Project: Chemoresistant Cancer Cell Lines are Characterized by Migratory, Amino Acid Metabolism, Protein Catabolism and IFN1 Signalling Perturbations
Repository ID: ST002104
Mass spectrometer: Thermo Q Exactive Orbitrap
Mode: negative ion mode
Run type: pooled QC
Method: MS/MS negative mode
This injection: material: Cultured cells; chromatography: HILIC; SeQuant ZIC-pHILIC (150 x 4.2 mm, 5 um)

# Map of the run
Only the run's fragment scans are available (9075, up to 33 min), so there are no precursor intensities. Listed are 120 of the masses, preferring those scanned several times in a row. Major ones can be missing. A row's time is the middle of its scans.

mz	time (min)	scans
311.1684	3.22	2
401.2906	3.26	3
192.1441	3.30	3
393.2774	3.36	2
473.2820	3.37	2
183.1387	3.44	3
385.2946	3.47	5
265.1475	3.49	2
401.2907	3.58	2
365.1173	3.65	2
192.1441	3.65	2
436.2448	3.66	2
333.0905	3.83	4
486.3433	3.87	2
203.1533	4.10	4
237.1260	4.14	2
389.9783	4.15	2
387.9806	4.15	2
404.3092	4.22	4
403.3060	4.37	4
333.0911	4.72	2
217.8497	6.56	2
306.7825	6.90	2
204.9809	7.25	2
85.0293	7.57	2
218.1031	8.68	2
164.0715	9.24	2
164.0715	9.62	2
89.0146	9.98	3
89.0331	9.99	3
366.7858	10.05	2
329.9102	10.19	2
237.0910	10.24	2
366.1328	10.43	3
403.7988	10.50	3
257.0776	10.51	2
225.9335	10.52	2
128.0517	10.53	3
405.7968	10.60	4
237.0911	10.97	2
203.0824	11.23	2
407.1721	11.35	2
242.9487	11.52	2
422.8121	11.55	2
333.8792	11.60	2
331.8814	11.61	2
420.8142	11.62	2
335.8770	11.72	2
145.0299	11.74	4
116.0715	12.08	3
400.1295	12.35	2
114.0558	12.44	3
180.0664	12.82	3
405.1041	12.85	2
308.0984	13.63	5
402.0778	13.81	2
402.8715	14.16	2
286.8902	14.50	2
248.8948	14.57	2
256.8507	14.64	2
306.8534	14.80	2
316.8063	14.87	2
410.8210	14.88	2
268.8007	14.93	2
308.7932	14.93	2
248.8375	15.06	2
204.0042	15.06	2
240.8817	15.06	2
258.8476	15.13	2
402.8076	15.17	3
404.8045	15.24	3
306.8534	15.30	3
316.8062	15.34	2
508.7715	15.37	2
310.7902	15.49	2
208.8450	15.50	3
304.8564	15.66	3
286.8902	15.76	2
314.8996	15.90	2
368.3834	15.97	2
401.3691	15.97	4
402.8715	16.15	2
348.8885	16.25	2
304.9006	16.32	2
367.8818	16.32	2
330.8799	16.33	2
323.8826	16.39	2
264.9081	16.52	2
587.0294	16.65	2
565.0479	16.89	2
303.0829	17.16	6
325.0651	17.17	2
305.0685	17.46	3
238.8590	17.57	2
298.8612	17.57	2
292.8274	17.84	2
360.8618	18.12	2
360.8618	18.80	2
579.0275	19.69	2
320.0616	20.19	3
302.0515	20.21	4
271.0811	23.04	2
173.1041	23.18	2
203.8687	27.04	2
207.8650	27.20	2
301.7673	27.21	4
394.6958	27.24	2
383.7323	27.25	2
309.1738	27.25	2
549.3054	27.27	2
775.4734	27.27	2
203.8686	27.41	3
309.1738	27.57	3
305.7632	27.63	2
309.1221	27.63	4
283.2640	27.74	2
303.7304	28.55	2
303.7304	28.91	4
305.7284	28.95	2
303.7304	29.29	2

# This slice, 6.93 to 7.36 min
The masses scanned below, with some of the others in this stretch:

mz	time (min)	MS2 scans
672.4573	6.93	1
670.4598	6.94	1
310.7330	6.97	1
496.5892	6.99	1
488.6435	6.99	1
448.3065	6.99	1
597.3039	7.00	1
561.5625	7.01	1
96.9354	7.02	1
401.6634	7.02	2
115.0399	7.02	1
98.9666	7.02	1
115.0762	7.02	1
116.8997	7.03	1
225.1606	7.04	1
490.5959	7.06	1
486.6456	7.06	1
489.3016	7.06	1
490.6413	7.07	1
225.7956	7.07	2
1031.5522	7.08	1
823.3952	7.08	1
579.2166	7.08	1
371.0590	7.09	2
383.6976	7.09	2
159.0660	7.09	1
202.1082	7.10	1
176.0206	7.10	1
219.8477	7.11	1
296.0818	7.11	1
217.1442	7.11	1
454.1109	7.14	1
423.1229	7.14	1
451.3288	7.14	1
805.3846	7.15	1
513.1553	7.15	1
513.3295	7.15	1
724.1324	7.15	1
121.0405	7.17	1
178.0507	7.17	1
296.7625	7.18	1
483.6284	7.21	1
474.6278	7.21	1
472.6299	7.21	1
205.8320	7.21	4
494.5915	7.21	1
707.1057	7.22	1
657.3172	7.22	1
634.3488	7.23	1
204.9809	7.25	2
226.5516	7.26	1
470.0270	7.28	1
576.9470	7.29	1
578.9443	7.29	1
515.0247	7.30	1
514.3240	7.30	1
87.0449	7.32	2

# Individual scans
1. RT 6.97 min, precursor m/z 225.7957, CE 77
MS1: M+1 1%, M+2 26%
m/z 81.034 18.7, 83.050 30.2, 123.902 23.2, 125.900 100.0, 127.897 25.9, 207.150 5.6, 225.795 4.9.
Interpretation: Unknown.

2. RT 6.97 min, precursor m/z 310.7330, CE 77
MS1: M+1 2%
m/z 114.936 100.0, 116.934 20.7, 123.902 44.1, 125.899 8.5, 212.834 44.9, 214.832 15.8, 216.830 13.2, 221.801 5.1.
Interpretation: Likely inorganic or metal-containing ion.

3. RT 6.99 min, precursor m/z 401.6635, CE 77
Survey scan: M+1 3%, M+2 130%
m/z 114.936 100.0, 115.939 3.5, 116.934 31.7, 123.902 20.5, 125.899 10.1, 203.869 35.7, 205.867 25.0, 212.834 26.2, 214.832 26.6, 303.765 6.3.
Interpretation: Likely inorganic or metal-containing ion.

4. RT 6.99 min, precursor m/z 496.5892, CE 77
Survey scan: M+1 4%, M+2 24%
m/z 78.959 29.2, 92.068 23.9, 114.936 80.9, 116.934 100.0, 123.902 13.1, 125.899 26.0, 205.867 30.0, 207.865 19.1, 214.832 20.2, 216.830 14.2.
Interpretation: Likely inorganic or metal-containing ion.

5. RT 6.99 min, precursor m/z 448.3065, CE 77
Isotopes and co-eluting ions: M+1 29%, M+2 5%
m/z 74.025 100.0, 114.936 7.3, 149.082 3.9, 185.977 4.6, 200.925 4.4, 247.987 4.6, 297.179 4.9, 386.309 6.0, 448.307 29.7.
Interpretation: [M-H]- of C26H43NO5; best candidate, uncertain: glycodeoxycholic acid, CC(CCC(=O)NCC(=O)O)C1CCC2C3CCC4CC(O)CCC4(C)C3CC(O)C12C. Class: Steroids and steroid derivatives.
Peak assignments: 74.025 C2H4NO2-; 448.307 precursor
Candidates for C26H43NO5 [M-H]-, with the chance of each: 0.59 glycodeoxycholic acid, CC(CCC(=O)NCC(=O)O)C1CCC2C3CCC4CC(O)CCC4(C)C3CC(O)C12C; 0.11 Glycohyodeoxycholic acid, CC(CCC(=O)NCC(=O)O)C1CCC2C3CC(O)C4CC(O)CCC4(C)C3CCC12C; 0.09 CC(CCC(=O)NCC(=O)O)C1CCC2C3C(O)CC4C(O)CCCC4(C)C3CCC12C; 0.21 something else

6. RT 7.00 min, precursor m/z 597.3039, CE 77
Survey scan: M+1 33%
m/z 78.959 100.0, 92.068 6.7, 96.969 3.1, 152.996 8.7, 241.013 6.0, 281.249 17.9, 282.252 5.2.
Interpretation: [M-H]- of LPI 18:1, C27H51O12P (rule-based lipid annotation).
Peak assignments: 78.959 O3P-; 152.996 C3H6O5P-; 281.249 C18H33O2-

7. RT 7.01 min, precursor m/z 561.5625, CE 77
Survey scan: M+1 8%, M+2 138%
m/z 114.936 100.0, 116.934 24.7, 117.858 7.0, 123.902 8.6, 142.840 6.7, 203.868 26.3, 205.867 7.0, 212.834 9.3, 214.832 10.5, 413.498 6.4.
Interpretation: Likely inorganic or metal-containing ion.

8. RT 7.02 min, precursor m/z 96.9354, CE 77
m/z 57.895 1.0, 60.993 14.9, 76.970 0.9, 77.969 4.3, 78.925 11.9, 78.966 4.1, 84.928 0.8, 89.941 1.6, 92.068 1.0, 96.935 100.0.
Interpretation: Likely inorganic or metal-containing ion. The spectrum may be mixed.

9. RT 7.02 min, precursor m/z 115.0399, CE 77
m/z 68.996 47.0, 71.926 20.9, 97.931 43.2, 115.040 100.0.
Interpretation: Ion formula probably C5H7O3-. The spectrum may be mixed.

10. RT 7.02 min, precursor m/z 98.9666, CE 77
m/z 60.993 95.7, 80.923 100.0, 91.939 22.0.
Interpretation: Likely inorganic or metal-containing ion. The spectrum may be mixed.

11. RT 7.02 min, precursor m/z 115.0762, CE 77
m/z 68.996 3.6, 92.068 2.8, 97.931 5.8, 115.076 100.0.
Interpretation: Ion formula probably C6H11O2-. The spectrum may be mixed.

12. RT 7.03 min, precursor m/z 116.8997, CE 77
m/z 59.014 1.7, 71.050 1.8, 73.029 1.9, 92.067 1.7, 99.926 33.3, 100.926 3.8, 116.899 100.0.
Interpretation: Likely inorganic or metal-containing ion.

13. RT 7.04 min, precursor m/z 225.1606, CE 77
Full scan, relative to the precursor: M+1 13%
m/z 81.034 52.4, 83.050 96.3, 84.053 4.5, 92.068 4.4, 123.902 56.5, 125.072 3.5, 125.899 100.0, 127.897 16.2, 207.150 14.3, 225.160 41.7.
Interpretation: Losses from the precursor: H2O to 207.150.

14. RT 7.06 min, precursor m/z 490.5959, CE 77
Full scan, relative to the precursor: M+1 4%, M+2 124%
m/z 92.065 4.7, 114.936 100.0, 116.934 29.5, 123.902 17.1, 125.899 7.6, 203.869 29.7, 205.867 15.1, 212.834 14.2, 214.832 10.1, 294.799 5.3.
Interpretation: Likely inorganic or metal-containing ion.

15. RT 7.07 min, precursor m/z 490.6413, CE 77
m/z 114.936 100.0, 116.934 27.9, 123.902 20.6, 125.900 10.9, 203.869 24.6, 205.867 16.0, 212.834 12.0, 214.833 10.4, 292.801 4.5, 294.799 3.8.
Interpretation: Likely inorganic or metal-containing ion. The spectrum may be mixed.

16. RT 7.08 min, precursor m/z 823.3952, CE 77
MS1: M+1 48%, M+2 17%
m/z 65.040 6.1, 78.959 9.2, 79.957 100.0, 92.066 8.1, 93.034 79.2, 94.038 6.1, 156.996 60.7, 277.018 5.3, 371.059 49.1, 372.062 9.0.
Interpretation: No annotation.

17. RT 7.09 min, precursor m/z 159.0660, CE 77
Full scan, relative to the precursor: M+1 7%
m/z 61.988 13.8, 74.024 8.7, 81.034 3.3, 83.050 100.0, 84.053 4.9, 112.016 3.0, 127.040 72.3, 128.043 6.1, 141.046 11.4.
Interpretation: Composition C7H11O4-; not identified further.
Peak assignments: 83.050 C5H7O- (loss of C2H4O3); 127.040 C6H7O3- (loss of CH4O)

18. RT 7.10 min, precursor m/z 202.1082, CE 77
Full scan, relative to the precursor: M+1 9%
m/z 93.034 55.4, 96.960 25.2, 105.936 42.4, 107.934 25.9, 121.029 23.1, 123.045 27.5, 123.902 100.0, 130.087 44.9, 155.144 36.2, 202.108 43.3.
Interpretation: Ion formula probably C9H16NO4-.

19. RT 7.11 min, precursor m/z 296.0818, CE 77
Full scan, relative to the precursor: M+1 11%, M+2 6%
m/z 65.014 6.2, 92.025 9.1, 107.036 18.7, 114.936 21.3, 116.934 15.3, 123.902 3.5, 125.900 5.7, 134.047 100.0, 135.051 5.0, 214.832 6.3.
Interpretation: Unknown.

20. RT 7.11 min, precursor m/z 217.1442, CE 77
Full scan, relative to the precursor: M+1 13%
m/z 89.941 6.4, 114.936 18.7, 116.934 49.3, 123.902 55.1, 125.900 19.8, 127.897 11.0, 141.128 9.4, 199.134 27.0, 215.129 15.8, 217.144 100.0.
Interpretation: Ion formula probably C11H21O4-. Some main peaks are unassigned, so the spectrum may be mixed.

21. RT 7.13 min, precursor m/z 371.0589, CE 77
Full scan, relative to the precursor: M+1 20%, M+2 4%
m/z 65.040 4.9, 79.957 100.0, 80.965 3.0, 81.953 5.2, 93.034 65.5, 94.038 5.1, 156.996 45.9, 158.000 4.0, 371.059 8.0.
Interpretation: Composition C19H15O6S-; not identified further.
Peak assignments: 65.040 C5H5-; 93.034 C6H5O-; 156.996 C6H5O3S-; 371.059 precursor

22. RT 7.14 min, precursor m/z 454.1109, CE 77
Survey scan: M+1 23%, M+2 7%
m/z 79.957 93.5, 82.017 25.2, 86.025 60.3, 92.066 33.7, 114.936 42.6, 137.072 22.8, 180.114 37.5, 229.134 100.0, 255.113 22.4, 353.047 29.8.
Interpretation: Formula candidates: C19H24N3O6S2-, score 0.46.

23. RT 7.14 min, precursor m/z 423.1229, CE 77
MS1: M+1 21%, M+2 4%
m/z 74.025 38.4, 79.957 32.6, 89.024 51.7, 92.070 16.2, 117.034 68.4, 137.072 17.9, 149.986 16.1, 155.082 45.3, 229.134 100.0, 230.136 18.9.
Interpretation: Formula candidates: C19H23N2O7S-, score 0.39.

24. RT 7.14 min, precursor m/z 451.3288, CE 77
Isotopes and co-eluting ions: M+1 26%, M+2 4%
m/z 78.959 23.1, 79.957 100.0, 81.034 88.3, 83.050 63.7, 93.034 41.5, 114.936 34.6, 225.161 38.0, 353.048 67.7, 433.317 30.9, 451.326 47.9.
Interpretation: Losses from the precursor: H2O to 433.317.

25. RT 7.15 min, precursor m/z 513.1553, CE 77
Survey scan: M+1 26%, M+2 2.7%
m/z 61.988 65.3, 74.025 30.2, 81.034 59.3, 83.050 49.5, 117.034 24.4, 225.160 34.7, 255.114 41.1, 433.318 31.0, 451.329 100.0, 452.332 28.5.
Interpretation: Unassigned.

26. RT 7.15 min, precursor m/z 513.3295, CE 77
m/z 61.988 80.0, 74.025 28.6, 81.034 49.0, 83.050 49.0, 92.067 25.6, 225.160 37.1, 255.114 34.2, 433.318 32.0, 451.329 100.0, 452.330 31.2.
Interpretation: Unknown. The spectrum may be mixed.

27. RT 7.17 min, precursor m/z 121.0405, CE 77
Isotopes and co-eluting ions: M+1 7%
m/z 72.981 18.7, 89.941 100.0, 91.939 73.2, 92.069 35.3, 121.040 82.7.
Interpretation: Ion formula probably C6H5N2O-.

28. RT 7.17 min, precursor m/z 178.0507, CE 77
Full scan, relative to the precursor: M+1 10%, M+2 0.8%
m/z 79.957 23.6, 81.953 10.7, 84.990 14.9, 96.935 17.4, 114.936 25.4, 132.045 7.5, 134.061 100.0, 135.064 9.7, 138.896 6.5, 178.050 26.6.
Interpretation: Composition C9H8NO3-; not identified further.
Peak assignments: 132.045 C8H6NO- (loss of CH2O2); 134.061 C8H8NO- (loss of CO2); 178.050 precursor

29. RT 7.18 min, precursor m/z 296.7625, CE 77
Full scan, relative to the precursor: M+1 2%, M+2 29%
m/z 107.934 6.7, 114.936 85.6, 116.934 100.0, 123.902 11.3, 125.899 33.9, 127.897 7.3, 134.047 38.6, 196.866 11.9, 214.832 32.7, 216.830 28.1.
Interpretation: Likely inorganic or metal-containing ion.

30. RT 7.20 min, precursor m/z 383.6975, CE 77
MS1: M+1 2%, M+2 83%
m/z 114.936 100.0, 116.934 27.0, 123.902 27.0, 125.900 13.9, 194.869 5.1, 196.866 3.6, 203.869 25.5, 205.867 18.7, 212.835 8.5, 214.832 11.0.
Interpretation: Likely inorganic or metal-containing ion.

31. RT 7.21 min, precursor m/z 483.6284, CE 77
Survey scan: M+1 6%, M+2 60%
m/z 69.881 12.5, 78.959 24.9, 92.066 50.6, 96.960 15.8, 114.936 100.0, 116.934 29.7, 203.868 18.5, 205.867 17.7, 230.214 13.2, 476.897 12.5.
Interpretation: Likely inorganic or metal-containing ion.

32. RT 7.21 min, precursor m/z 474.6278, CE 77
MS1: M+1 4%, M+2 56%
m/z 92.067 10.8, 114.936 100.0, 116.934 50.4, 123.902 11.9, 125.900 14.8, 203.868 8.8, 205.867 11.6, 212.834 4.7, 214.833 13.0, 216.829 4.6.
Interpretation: Likely inorganic or metal-containing ion.

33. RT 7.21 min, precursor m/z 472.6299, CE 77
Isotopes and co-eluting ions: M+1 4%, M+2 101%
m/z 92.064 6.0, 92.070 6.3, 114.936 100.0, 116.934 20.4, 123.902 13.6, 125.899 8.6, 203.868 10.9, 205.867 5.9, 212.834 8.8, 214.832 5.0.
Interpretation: Likely inorganic or metal-containing ion.

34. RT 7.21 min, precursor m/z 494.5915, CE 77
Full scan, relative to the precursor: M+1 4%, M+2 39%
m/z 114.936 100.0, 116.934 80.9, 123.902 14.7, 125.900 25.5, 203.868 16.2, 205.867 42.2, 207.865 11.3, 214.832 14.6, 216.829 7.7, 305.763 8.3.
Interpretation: Likely inorganic or metal-containing ion.

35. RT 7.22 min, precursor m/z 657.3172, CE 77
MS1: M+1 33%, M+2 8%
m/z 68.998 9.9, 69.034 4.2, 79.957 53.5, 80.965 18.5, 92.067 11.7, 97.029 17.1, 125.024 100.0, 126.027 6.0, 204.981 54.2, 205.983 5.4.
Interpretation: Unknown.

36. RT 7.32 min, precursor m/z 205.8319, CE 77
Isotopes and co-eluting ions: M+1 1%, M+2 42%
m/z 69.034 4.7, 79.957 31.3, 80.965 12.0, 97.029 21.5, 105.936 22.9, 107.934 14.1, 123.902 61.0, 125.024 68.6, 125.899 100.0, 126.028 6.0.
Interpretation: Likely inorganic or metal-containing ion.

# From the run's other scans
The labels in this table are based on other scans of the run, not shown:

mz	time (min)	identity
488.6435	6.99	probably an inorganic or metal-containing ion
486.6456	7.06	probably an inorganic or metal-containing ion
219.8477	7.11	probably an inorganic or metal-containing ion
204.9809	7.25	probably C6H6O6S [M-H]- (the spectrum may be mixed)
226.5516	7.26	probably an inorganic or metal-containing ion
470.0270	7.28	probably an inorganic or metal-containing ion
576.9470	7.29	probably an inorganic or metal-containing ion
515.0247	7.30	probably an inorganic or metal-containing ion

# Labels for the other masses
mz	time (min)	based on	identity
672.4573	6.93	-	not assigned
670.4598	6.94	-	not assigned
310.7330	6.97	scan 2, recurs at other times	probably an inorganic or metal-containing ion (perhaps background, or a peak's tail)
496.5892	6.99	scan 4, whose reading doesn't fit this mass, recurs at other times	not assigned (perhaps background, or a peak's tail)
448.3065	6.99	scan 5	tentatively glycodeoxycholic acid, C26H43NO5 [M-H]-
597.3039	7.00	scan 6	LPI 18:1, C27H51O12P [M-H]-
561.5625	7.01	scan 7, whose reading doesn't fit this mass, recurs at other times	not assigned (perhaps background, or a peak's tail)
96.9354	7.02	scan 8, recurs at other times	probably an inorganic or metal-containing ion (perhaps background, or a peak's tail)
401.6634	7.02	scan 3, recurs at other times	probably an inorganic or metal-containing ion (perhaps background, or a peak's tail)
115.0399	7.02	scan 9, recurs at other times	tentatively C5H7O3- (the spectrum may be mixed) (perhaps background, or a peak's tail)
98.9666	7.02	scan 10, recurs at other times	probably an inorganic or metal-containing ion (perhaps background, or a peak's tail)
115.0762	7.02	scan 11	tentatively C6H11O2- (the spectrum may be mixed)
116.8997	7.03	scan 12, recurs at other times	probably an inorganic or metal-containing ion (perhaps background, or a peak's tail)
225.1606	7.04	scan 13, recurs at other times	not assigned (perhaps background, or a peak's tail)
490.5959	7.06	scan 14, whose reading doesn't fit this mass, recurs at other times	not assigned (perhaps background, or a peak's tail)
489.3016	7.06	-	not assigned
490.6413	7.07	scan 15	probably an inorganic or metal-containing ion
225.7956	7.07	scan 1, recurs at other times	not assigned (perhaps background, or a peak's tail)
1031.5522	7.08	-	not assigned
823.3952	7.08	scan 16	not assigned
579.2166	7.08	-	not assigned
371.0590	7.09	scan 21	C19H15O6S-
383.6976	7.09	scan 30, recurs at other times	probably an inorganic or metal-containing ion (perhaps background, or a peak's tail)
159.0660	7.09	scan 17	C7H11O4-
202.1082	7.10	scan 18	tentatively C9H16NO4-
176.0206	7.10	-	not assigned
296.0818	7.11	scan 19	not assigned
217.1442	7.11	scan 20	tentatively C11H21O4- (the spectrum may be mixed)
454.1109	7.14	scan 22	not assigned
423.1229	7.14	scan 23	not assigned
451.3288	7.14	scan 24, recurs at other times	not assigned (perhaps background, or a peak's tail)
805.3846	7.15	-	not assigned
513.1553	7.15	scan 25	not assigned
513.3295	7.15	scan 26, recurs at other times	not assigned (perhaps background, or a peak's tail)
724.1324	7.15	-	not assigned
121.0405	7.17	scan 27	tentatively C6H5N2O-
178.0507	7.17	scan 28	C9H8NO3-
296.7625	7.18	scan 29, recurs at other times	probably an inorganic or metal-containing ion (perhaps background, or a peak's tail)
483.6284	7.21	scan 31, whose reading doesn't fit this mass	not assigned
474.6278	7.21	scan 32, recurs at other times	probably an inorganic or metal-containing ion (perhaps background, or a peak's tail)
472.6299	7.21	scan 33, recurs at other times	probably an inorganic or metal-containing ion (perhaps background, or a peak's tail)
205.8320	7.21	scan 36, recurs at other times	probably an inorganic or metal-containing ion (perhaps background, or a peak's tail)
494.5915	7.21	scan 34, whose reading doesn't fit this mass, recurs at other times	not assigned (perhaps background, or a peak's tail)
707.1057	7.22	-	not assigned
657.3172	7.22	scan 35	not assigned
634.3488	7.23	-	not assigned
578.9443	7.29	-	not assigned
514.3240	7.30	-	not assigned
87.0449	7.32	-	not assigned